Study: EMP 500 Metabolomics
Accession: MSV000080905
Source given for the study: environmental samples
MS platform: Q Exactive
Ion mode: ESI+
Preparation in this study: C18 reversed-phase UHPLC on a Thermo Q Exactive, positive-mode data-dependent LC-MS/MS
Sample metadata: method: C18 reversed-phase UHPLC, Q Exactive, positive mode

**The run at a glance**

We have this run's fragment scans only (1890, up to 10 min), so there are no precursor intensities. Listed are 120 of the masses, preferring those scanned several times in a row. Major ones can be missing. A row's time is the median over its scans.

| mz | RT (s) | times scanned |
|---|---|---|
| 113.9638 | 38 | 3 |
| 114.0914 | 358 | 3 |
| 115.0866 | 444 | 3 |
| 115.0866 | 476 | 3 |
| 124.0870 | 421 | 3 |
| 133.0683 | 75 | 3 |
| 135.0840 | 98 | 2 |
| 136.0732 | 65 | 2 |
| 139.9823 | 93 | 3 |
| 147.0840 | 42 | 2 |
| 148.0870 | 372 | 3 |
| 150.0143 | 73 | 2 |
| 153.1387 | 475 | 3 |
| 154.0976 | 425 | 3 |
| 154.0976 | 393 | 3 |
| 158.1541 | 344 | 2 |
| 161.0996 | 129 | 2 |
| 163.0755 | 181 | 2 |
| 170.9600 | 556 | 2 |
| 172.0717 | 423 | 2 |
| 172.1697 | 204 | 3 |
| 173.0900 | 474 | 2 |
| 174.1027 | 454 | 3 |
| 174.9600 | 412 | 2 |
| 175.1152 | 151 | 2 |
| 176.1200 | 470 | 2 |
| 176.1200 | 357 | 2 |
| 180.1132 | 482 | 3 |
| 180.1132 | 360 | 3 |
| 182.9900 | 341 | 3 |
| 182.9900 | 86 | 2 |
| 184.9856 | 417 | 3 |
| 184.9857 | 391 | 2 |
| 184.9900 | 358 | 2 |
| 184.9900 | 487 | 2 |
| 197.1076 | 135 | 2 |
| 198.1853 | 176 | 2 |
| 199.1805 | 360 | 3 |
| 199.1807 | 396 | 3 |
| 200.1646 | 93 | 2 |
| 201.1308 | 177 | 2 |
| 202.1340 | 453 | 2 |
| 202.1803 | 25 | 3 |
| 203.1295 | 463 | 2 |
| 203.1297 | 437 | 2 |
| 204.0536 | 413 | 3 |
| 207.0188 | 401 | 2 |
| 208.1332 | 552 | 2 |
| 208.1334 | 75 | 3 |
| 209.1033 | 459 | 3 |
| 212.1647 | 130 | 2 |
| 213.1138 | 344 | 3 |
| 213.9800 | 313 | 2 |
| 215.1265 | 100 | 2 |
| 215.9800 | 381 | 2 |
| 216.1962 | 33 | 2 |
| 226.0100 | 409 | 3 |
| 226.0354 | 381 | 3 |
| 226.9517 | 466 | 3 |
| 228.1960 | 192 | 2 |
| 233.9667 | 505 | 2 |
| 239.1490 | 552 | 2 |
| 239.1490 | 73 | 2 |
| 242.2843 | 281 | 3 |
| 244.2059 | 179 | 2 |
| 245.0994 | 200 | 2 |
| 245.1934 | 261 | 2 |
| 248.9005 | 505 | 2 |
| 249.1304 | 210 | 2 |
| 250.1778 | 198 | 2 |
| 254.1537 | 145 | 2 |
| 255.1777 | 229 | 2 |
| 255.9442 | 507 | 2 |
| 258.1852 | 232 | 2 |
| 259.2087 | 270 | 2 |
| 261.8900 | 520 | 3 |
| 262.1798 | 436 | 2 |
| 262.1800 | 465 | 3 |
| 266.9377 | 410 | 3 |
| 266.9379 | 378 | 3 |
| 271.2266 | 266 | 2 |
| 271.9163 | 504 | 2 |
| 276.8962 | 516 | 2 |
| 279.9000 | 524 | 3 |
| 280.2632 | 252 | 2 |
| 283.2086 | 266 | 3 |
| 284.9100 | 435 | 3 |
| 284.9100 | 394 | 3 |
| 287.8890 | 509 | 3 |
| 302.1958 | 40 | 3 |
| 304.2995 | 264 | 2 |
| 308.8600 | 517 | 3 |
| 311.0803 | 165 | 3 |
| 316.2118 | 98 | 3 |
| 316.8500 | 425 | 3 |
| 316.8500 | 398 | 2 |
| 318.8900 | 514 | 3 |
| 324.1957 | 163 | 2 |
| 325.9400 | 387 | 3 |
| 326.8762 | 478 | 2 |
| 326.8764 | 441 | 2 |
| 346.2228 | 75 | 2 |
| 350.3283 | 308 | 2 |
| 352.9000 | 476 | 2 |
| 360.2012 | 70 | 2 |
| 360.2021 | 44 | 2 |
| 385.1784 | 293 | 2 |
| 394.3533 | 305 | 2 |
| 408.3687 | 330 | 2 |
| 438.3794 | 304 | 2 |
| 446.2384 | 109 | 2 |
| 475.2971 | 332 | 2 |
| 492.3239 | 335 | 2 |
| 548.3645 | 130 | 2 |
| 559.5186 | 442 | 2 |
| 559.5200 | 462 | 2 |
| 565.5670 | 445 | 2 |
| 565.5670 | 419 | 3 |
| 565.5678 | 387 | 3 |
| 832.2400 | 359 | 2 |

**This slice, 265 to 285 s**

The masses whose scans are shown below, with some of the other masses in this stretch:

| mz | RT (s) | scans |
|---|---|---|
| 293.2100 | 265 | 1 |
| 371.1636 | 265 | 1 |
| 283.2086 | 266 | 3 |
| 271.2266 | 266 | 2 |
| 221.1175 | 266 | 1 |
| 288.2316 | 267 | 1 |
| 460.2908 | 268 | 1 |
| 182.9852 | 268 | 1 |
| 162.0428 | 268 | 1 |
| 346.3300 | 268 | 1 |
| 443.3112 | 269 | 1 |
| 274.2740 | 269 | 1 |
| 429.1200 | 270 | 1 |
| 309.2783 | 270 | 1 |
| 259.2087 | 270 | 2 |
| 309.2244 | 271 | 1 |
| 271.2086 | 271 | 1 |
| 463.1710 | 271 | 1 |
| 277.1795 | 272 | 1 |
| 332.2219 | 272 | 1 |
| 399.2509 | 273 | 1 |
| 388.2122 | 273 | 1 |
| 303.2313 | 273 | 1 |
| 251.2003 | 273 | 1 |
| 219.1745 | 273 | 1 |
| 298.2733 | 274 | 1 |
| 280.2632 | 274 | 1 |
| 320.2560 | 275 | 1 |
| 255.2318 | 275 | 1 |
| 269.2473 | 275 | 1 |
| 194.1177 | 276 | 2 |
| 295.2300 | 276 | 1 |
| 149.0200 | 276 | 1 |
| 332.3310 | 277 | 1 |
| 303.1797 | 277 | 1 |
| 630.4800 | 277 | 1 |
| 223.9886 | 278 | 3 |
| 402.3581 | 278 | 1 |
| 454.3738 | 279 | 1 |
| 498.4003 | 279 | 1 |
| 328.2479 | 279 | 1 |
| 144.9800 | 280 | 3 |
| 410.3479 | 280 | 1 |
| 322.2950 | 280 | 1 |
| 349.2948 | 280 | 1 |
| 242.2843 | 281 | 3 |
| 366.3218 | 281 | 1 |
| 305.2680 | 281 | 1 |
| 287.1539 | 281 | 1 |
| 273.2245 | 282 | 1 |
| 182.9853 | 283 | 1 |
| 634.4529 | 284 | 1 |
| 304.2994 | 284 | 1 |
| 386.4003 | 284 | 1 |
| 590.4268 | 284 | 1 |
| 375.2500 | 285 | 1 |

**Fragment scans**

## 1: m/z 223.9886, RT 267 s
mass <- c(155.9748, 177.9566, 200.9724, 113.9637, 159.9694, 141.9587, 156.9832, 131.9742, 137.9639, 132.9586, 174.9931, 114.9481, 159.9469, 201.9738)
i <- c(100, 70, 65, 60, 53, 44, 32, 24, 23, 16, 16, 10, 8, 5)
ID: Reads as inorganic or metal-containing ion. Confidence 0.80.

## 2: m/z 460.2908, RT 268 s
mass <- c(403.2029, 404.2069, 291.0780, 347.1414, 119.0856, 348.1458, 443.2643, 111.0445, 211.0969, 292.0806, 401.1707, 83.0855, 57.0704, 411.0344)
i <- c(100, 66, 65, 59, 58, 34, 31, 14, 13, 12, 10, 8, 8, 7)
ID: Composition C23H42NO8+; not identified further. A better scan would help confirm this. Some main peaks are unassigned, so the spectrum may be mixed.

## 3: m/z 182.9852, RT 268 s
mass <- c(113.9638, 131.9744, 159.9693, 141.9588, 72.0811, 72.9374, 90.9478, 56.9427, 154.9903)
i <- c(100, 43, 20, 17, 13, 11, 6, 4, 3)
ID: Reads as inorganic or metal-containing ion. Confidence 0.80.

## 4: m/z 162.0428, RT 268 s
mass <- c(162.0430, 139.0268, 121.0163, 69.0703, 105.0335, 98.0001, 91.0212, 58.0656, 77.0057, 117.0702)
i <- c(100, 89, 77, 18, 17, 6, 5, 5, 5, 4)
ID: Probably not a sample metabolite as such: calcium adduct ion, CaC2H10N4O2+. Confidence 0.67.

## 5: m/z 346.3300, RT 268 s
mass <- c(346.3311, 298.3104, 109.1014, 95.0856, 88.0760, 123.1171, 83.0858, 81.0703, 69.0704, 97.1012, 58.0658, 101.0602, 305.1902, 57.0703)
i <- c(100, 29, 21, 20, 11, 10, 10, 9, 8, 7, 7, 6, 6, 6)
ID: Composition C20H44NO3+; not identified further. Confidence 0.99.
Structure candidates for C20H44NO3 [M]+, most likely first: CCCCCCCCCCCCCCCC[N+](CO)(CO)CCO (in silico) (0.08) | CCCCCCCCCCCCCCCC[N+](O)(CCO)CCO (in silico) (0.05) | other (0.87)
Peak assignments: m/z 346.3311 C20H44NO3+ (precursor) | m/z 298.3104 C19H40NO+ (loss of CH4O2) | m/z 123.1171 C9H15+ | m/z 109.1014 C8H13+ | m/z 101.0602 C5H9O2+ | m/z 97.1012 C7H13+ | m/z 95.0856 C7H11+ | m/z 88.0760 C4H10NO+ | m/z 83.0858 C6H11+ | m/z 81.0703 C6H9+ | m/z 69.0704 C5H9+ | m/z 58.0658 C3H8N+ | m/z 57.0703 C4H9+

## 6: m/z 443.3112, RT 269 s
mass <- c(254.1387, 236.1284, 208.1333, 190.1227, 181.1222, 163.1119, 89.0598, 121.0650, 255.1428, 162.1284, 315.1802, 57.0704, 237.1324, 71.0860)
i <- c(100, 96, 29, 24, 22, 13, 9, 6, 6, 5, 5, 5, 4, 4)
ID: Formula candidates: C23H43N2O6+ 0.35. Small ions: 162.1284 C11H16N+, 89.0598 C4H9O2+.

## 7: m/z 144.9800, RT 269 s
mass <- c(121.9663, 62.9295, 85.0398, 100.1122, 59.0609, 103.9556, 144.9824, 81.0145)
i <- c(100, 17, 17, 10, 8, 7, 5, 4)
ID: No confident match or formula.

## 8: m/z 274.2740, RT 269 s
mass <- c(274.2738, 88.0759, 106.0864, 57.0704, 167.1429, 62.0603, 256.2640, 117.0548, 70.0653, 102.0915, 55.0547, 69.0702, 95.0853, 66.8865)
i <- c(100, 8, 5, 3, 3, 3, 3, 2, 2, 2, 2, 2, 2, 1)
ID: C16H36NO2+; most likely C16H35NO2 as [M+H]+. No structure assigned. Confidence 0.91.
Structure candidates, most likely first: Lauryldiethanolamine, CCCCCCCCCCCCN(CCO)CCO as [M+H]+ (0.43) | Palmitic acid, CCCCCCCCCCCCCCCC(=O)O as [M+NH4]+ (0.35) | other (0.22)
Peak assignments: m/z 274.2738 C16H36NO2+ (precursor) | m/z 256.2640 C16H34NO+ (loss of H2O) | m/z 106.0864 C4H12NO2+ | m/z 102.0915 C5H12NO+ | m/z 95.0853 C7H11+ | m/z 88.0759 C4H10NO+ | m/z 70.0653 C4H8N+ | m/z 69.0702 C5H9+ | m/z 62.0603 C2H8NO+ | m/z 57.0704 C4H9+ | m/z 55.0547 C4H7+

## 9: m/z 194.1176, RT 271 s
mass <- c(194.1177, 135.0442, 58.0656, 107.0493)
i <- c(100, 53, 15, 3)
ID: C11H16NO2+; most likely C11H16NO2 as [M]+. No structure assigned. Confidence 0.88.
Structure candidates for C11H16NO2 [M]+, most likely first: (4-carboxyphenyl)methyl-trimethylazanium, C[N+](C)(C)Cc1ccc(C(=O)O)cc1 (0.57) | (3-carboxyphenyl)methyl-trimethylazanium, C[N+](C)(C)Cc1cccc(C(=O)O)c1 (0.06) | other (0.37)
Peak assignments: m/z 194.1177 C11H16NO2+ (precursor) | m/z 135.0442 C8H7O2+ (loss of C3H9N) | m/z 107.0493 C7H7O+ (loss of C4H9NO) | m/z 58.0656 C3H8N+

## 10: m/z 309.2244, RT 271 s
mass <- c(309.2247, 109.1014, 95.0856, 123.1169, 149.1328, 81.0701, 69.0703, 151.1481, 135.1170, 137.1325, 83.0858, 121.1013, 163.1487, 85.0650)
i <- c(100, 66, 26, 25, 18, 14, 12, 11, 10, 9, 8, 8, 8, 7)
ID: Formula candidates: C19H33OS+ 0.37. Small ions: 163.1487 C12H19+, 151.1481 C11H19+, 149.1328 C11H17+, 137.1325 C10H17+, 135.1170 C10H15+, 123.1169 C9H15+, 121.1013 C9H13+, 109.1014 C8H13+, 95.0856 C7H11+, 83.0858 C6H11+, 81.0701 C6H9+, 69.0703 C5H9+.

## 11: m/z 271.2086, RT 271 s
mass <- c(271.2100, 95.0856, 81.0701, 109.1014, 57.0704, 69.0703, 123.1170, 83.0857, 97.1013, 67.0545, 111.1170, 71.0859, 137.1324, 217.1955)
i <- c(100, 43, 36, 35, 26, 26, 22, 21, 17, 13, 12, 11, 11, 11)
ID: C16H31OS+; most likely C16H30OS as [M+H]+. No structure assigned. A better scan would help confirm this. Confidence 0.81.
Peak assignments: m/z 271.2100 C16H31OS+ (precursor) | m/z 217.1955 C16H25+ | m/z 137.1324 C10H17+ | m/z 123.1170 C9H15+ | m/z 111.1170 C8H15+ | m/z 109.1014 C8H13+ | m/z 97.1013 C7H13+ | m/z 95.0856 C7H11+ | m/z 83.0857 C6H11+ | m/z 81.0701 C6H9+ | m/z 71.0859 C5H11+ | m/z 69.0703 C5H9+ | m/z 67.0545 C5H7+ | m/z 57.0704 C4H9+

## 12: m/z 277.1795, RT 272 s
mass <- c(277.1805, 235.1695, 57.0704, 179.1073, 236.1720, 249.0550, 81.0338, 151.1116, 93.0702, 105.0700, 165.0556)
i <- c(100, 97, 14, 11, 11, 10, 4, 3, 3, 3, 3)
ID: C17H25O3+; most likely C17H24O3 as [M+H]+. No structure assigned. Confidence 0.71.
Structure candidates for C17H24O3 [M+H]+, most likely first: (2,6-ditert-butyl-4-formylphenyl) acetate, CC(=O)Oc1c(C(C)(C)C)cc(C=O)cc1C(C)(C)C (0.37) | (3,6-ditert-butyl-2-formylphenyl) acetate, CC(=O)Oc1c(C(C)(C)C)ccc(C(C)(C)C)c1C=O (0.05) | (2,4-ditert-butyl-6-formylphenyl) acetate, CC(=O)Oc1c(C=O)cc(C(C)(C)C)cc1C(C)(C)C (0.04) | other (0.54)
Peak assignments: m/z 277.1805 C17H25O3+ (precursor) | m/z 235.1695 C15H23O2+ (loss of C2H2O) | m/z 179.1073 C11H15O2+ (loss of C6H10O) | m/z 81.0338 C5H5O+ | m/z 57.0704 C4H9+

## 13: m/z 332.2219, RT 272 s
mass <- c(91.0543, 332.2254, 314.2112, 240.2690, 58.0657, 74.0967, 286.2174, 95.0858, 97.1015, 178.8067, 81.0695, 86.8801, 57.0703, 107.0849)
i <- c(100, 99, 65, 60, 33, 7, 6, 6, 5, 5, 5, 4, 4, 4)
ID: Tentative composition C20H30NO3+. Confidence 0.83.
Peak assignments: m/z 332.2254 C20H30NO3+ (precursor) | m/z 314.2112 C20H28NO2+ (loss of H2O) | m/z 286.2174 C19H28NO+ (loss of CH2O2) | m/z 107.0849 C8H11+ | m/z 97.1015 C7H13+ | m/z 95.0858 C7H11+ | m/z 91.0543 C7H7+ | m/z 81.0695 C6H9+ | m/z 74.0967 C4H12N+ | m/z 58.0657 C3H8N+ | m/z 57.0703 C4H9+

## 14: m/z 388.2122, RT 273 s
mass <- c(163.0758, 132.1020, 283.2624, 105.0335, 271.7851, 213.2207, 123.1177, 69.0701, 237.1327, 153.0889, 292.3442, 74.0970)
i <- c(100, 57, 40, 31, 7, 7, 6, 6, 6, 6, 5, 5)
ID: Tentative composition C22H30NO5+. Confidence 0.64.
Peak assignments: m/z 163.0758 C10H11O2+ | m/z 132.1020 C6H14NO2+ | m/z 123.1177 C9H15+ | m/z 105.0335 C7H5O+ | m/z 74.0970 C4H12N+ | m/z 69.0701 C5H9+

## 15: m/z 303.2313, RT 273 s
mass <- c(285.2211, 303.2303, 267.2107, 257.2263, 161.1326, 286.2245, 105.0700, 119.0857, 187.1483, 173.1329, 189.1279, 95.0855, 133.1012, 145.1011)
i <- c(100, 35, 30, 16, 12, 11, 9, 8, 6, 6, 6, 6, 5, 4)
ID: Composition C20H31O2+; not identified further. Confidence 1.00.
Peak assignments: m/z 303.2303 C20H31O2+ (precursor) | m/z 285.2211 C20H29O+ (loss of H2O) | m/z 267.2107 C20H27+ (loss of 2 H2O) | m/z 257.2263 C19H29+ (loss of CH2O2) | m/z 189.1279 C13H17O+ | m/z 187.1483 C14H19+ | m/z 173.1329 C13H17+ | m/z 161.1326 C12H17+ | m/z 145.1011 C11H13+ | m/z 133.1012 C10H13+ | m/z 119.0857 C9H11+ | m/z 105.0700 C8H9+ | m/z 95.0855 C7H11+

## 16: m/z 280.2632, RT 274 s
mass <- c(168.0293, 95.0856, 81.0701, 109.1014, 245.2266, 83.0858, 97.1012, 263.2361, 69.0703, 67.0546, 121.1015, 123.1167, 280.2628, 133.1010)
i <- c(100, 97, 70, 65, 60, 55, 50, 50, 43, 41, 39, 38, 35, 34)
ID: Composition C18H34NO+; not identified further. Confidence 1.00. Likely class: Fatty Acyls.
Peak assignments: m/z 280.2628 C18H34NO+ (precursor) | m/z 263.2361 C18H31O+ (loss of NH3) | m/z 245.2266 C18H29+ (loss of H2O + NH3) | m/z 133.1010 C10H13+ | m/z 123.1167 C9H15+ | m/z 121.1015 C9H13+ | m/z 109.1014 C8H13+ | m/z 97.1012 C7H13+ | m/z 95.0856 C7H11+ | m/z 83.0858 C6H11+ | m/z 81.0701 C6H9+ | m/z 69.0703 C5H9+ | m/z 67.0546 C5H7+

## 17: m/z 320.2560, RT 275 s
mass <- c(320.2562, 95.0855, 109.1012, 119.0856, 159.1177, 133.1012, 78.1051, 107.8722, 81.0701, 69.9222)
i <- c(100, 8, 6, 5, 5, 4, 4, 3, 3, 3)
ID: Composition C18H35NNaO2+; not identified further. Another ion of the same compound would help confirm this. Confidence 0.98.
Peak assignments: m/z 320.2562 C18H35NNaO2+ (precursor) | m/z 159.1177 C12H15+ | m/z 133.1012 C10H13+ | m/z 119.0856 C9H11+ | m/z 109.1012 C8H13+ | m/z 95.0855 C7H11+ | m/z 81.0701 C6H9+

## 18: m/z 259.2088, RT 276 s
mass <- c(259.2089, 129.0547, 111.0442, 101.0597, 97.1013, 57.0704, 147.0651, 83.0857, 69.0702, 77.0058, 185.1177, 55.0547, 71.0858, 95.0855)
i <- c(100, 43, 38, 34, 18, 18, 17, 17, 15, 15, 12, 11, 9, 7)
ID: Small ions: 97.1013 C7H13+, 83.0857 C6H11+, 71.0858 C5H11+, 69.0702 C5H9+, 57.0704 C4H9+, 55.0547 C4H7+.

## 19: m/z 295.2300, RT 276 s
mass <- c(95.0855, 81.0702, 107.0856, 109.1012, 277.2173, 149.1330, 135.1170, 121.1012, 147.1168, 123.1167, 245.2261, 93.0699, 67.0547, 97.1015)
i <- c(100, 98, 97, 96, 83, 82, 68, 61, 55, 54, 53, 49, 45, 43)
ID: Small ions: 95.0855 C7H11+, 93.0699 C7H9+, 81.0702 C6H9+, 67.0547 C5H7+.

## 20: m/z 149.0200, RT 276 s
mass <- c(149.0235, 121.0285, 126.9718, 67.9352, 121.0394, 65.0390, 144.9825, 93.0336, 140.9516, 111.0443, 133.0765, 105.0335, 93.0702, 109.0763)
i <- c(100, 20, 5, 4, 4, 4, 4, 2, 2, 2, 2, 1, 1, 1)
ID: Small ions: 65.0390 C5H5+.

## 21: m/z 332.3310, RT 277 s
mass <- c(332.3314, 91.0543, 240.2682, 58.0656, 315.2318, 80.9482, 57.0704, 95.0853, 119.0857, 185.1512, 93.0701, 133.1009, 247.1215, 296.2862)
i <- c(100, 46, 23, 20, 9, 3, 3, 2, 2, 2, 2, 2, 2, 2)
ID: Likely Benzyl-dimethyl-tetradecylammonium, CCCCCCCCCCCCCC[N+](C)(C)Cc1ccccc1 or a close isomer (C23H42N, [M]+). Confidence 0.83. Likely class: Benzene and substituted derivatives.
Peak assignments: m/z 332.3314 C23H42N+ (precursor) | m/z 240.2682 C16H34N+ (loss of C7H8) | m/z 133.1009 C10H13+ | m/z 119.0857 C9H11+ | m/z 95.0853 C7H11+ | m/z 93.0701 C7H9+ | m/z 91.0543 C7H7+ | m/z 58.0656 C3H8N+ | m/z 57.0704 C4H9+

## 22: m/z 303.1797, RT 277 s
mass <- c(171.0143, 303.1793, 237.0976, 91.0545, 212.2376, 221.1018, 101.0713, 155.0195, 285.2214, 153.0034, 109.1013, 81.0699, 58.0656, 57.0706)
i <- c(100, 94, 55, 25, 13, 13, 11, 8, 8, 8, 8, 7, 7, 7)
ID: Tentative composition C15H27O6+. Another ion of the same compound would help confirm this.

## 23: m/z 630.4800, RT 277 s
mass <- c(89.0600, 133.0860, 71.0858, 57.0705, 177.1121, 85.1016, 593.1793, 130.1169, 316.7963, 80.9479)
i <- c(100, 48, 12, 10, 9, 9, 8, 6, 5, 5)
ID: [M+NH4]+ of C31H64O11; a weak lead is CCCCCCCCCCCOCCOCCOCCOCCOCCOCCOCCOCCOCCOCCO or something close to it. Confidence 0.58. Likely class: Organooxygen compounds.
Peak assignments: m/z 177.1121 C8H17O4+ | m/z 133.0860 C6H13O3+ | m/z 89.0600 C4H9O2+ | m/z 85.1016 C6H13+ | m/z 71.0858 C5H11+ | m/z 57.0705 C4H9+

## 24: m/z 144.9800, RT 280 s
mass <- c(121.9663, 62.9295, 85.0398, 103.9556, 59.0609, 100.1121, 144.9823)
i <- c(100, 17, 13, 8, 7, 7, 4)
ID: No confident match or formula.

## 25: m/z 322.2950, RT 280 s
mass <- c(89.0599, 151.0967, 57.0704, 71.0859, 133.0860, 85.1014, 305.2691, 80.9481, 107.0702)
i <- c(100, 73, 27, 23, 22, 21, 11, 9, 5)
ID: Likely 2-[2-(2-undecoxyethoxy)ethoxy]ethanol, CCCCCCCCCCCOCCOCCOCCO or a close isomer (C17H36O4, [M+NH4]+). Confidence 0.72. Likely class: Organooxygen compounds.
Peak assignments: m/z 305.2691 C17H37O4+ (loss of NH3) | m/z 151.0967 C6H15O4+ | m/z 107.0702 C4H11O3+ | m/z 85.1014 C6H13+ | m/z 71.0859 C5H11+ | m/z 57.0704 C4H9+

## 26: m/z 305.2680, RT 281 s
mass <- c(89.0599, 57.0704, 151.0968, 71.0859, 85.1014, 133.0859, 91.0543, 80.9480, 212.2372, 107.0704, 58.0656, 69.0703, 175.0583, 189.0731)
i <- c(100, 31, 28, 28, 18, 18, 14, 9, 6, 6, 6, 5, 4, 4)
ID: Appears at about the same time as scan 25, and together they fit one molecule, C17H36O4, as [M+NH4]+ there and [M+H]+ here. [M+H]+ of C17H36O4; a weak lead is 2-[2-(2-undecoxyethoxy)ethoxy]ethanol, CCCCCCCCCCCOCCOCCOCCO or something close to it. Confidence 0.69. Likely class: Organooxygen compounds.
Peak assignments: m/z 151.0968 C6H15O4+ | m/z 107.0704 C4H11O3+ | m/z 91.0543 C7H7+ | m/z 85.1014 C6H13+ | m/z 71.0859 C5H11+ | m/z 69.0703 C5H9+ | m/z 57.0704 C4H9+

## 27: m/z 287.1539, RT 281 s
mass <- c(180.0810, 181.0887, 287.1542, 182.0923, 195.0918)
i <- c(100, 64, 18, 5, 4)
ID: C20H19N2+; most likely C20H18N2 as [M+H]+. No structure assigned. Confidence 0.72.
Peak assignments: m/z 287.1542 C20H19N2+ (precursor) | m/z 181.0887 C13H11N+• | m/z 180.0810 C13H10N+

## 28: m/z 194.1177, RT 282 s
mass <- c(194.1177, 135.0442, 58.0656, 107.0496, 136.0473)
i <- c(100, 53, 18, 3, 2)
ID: C11H16NO2+; most likely C11H16NO2 as [M]+. No structure assigned. Confidence 0.88.
Structure candidates for C11H16NO2 [M]+, most likely first: (4-carboxyphenyl)methyl-trimethylazanium, C[N+](C)(C)Cc1ccc(C(=O)O)cc1 (0.57) | (3-carboxyphenyl)methyl-trimethylazanium, C[N+](C)(C)Cc1cccc(C(=O)O)c1 (0.06) | other (0.37)
Peak assignments: m/z 194.1177 C11H16NO2+ (precursor) | m/z 135.0442 C8H7O2+ (loss of C3H9N) | m/z 107.0496 C7H7O+ (loss of C4H9NO) | m/z 58.0656 C3H8N+

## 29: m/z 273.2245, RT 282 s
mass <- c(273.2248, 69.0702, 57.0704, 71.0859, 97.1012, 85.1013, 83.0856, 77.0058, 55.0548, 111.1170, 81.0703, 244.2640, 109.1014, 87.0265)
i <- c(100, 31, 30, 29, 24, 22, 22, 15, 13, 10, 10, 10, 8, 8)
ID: Formula candidates: C16H33OS+ 0.34. Small ions: 111.1170 C8H15+, 97.1012 C7H13+, 85.1013 C6H13+, 83.0856 C6H11+, 71.0859 C5H11+, 69.0702 C5H9+, 57.0704 C4H9+, 55.0548 C4H7+.

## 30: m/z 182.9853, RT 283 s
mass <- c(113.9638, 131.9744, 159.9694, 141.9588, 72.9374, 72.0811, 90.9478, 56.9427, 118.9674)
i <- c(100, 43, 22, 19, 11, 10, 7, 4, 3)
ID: Reads as inorganic or metal-containing ion. Confidence 0.80.

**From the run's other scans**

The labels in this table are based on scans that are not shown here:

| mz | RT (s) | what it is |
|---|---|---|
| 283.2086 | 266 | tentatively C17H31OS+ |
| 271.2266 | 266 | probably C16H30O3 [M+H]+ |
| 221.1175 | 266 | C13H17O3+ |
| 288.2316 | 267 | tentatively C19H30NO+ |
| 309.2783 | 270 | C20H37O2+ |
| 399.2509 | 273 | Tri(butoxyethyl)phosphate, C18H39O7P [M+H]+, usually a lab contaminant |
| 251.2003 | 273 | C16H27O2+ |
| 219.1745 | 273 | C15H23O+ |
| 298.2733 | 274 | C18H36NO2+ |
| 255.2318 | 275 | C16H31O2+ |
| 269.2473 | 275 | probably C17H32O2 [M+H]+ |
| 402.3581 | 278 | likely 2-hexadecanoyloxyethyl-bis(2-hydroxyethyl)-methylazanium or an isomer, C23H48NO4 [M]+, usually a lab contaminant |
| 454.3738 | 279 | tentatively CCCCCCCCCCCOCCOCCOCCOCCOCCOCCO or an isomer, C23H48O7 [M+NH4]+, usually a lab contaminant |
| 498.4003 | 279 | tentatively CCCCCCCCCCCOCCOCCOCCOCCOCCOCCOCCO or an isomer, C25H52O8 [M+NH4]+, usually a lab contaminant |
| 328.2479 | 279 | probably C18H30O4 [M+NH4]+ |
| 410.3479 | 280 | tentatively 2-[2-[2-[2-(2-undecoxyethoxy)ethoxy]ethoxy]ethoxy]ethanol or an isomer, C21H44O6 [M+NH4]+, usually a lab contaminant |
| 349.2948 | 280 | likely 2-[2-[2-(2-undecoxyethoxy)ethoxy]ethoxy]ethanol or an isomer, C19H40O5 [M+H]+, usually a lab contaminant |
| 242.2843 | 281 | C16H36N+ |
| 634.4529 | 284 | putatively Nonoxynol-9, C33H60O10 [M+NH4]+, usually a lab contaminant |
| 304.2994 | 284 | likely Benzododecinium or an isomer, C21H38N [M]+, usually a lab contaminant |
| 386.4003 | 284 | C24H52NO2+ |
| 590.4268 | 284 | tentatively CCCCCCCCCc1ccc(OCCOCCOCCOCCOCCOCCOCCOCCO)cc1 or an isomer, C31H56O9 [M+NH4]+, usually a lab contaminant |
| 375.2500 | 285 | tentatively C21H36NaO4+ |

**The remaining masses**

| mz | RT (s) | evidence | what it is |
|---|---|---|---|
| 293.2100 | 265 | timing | probably [M+Na]+ of the molecule that gives 271.2266 (C16H30O3) |
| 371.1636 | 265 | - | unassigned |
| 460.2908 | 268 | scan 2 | probably C23H42NO8+ (the spectrum may be mixed) |
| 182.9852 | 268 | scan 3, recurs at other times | probably an inorganic or metal-containing ion (perhaps background, or a peak's tail) |
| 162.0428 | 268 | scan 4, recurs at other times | probably a calcium adduct ion (perhaps background, or a peak's tail) |
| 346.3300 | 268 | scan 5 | C20H44NO3+ |
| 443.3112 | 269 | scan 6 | unassigned |
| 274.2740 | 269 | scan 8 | probably C16H35NO2 [M+H]+ |
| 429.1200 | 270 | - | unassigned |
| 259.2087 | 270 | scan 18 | unassigned |
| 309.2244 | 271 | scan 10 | unassigned |
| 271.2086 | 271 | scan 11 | probably C16H30OS [M+H]+ |
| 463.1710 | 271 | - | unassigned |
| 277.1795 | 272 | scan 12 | probably C17H24O3 [M+H]+ |
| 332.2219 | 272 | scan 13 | tentatively C20H30NO3+ |
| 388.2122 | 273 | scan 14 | tentatively C22H30NO5+ |
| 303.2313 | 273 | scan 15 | C20H31O2+ |
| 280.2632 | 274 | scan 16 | C18H34NO+ |
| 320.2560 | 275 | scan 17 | probably C18H35NNaO2+ |
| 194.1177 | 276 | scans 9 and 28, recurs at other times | probably C11H16NO2 [M]+ (perhaps background, or a peak's tail) |
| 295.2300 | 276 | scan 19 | unassigned |
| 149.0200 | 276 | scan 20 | unassigned |
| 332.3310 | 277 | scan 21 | likely Benzyl-dimethyl-tetradecylammonium or an isomer, C23H42N [M]+, usually a lab contaminant |
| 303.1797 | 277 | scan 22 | tentatively C15H27O6+ |
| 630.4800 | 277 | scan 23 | tentatively CCCCCCCCCCCOCCOCCOCCOCCOCCOCCOCCOCCOCCOCCO or an isomer, C31H64O11 [M+NH4]+, usually a lab contaminant |
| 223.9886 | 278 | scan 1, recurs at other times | probably an inorganic or metal-containing ion (perhaps background, or a peak's tail) |
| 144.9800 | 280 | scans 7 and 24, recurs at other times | unassigned (perhaps background, or a peak's tail) |
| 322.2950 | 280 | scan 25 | likely 2-[2-(2-undecoxyethoxy)ethoxy]ethanol or an isomer, C17H36O4 [M+NH4]+, usually a lab contaminant |
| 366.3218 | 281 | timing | probably [M+NH4]+ of the molecule that gives 349.2948 (C19H40O5), usually a lab contaminant |
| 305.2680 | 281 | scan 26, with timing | probably [M+H]+ of the molecule that gives 322.2950 (likely 2-[2-(2-undecoxyethoxy)ethoxy]ethanol or an isomer), usually a lab contaminant |
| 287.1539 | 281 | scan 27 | probably C20H18N2 [M+H]+ |
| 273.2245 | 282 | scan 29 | unassigned |
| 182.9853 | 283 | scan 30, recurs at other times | probably an inorganic or metal-containing ion (perhaps background, or a peak's tail) |

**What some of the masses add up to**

- At 266 s, 2 masses probably come from one molecule, C16H30O3: 271.2266 [M+H]+ and 293.2100 [M+Na]+.
- At 280 s, 2 masses probably come from one molecule, likely 2-[2-(2-undecoxyethoxy)ethoxy]ethanol or an isomer (C17H36O4), usually a lab contaminant: 322.2950 [M+NH4]+ and 305.2680 [M+H]+.
- At 280 s, 2 masses probably come from one molecule, likely 2-[2-[2-(2-undecoxyethoxy)ethoxy]ethoxy]ethanol or an isomer (C19H40O5), usually a lab contaminant: 349.2948 [M+H]+ and 366.3218 [M+NH4]+.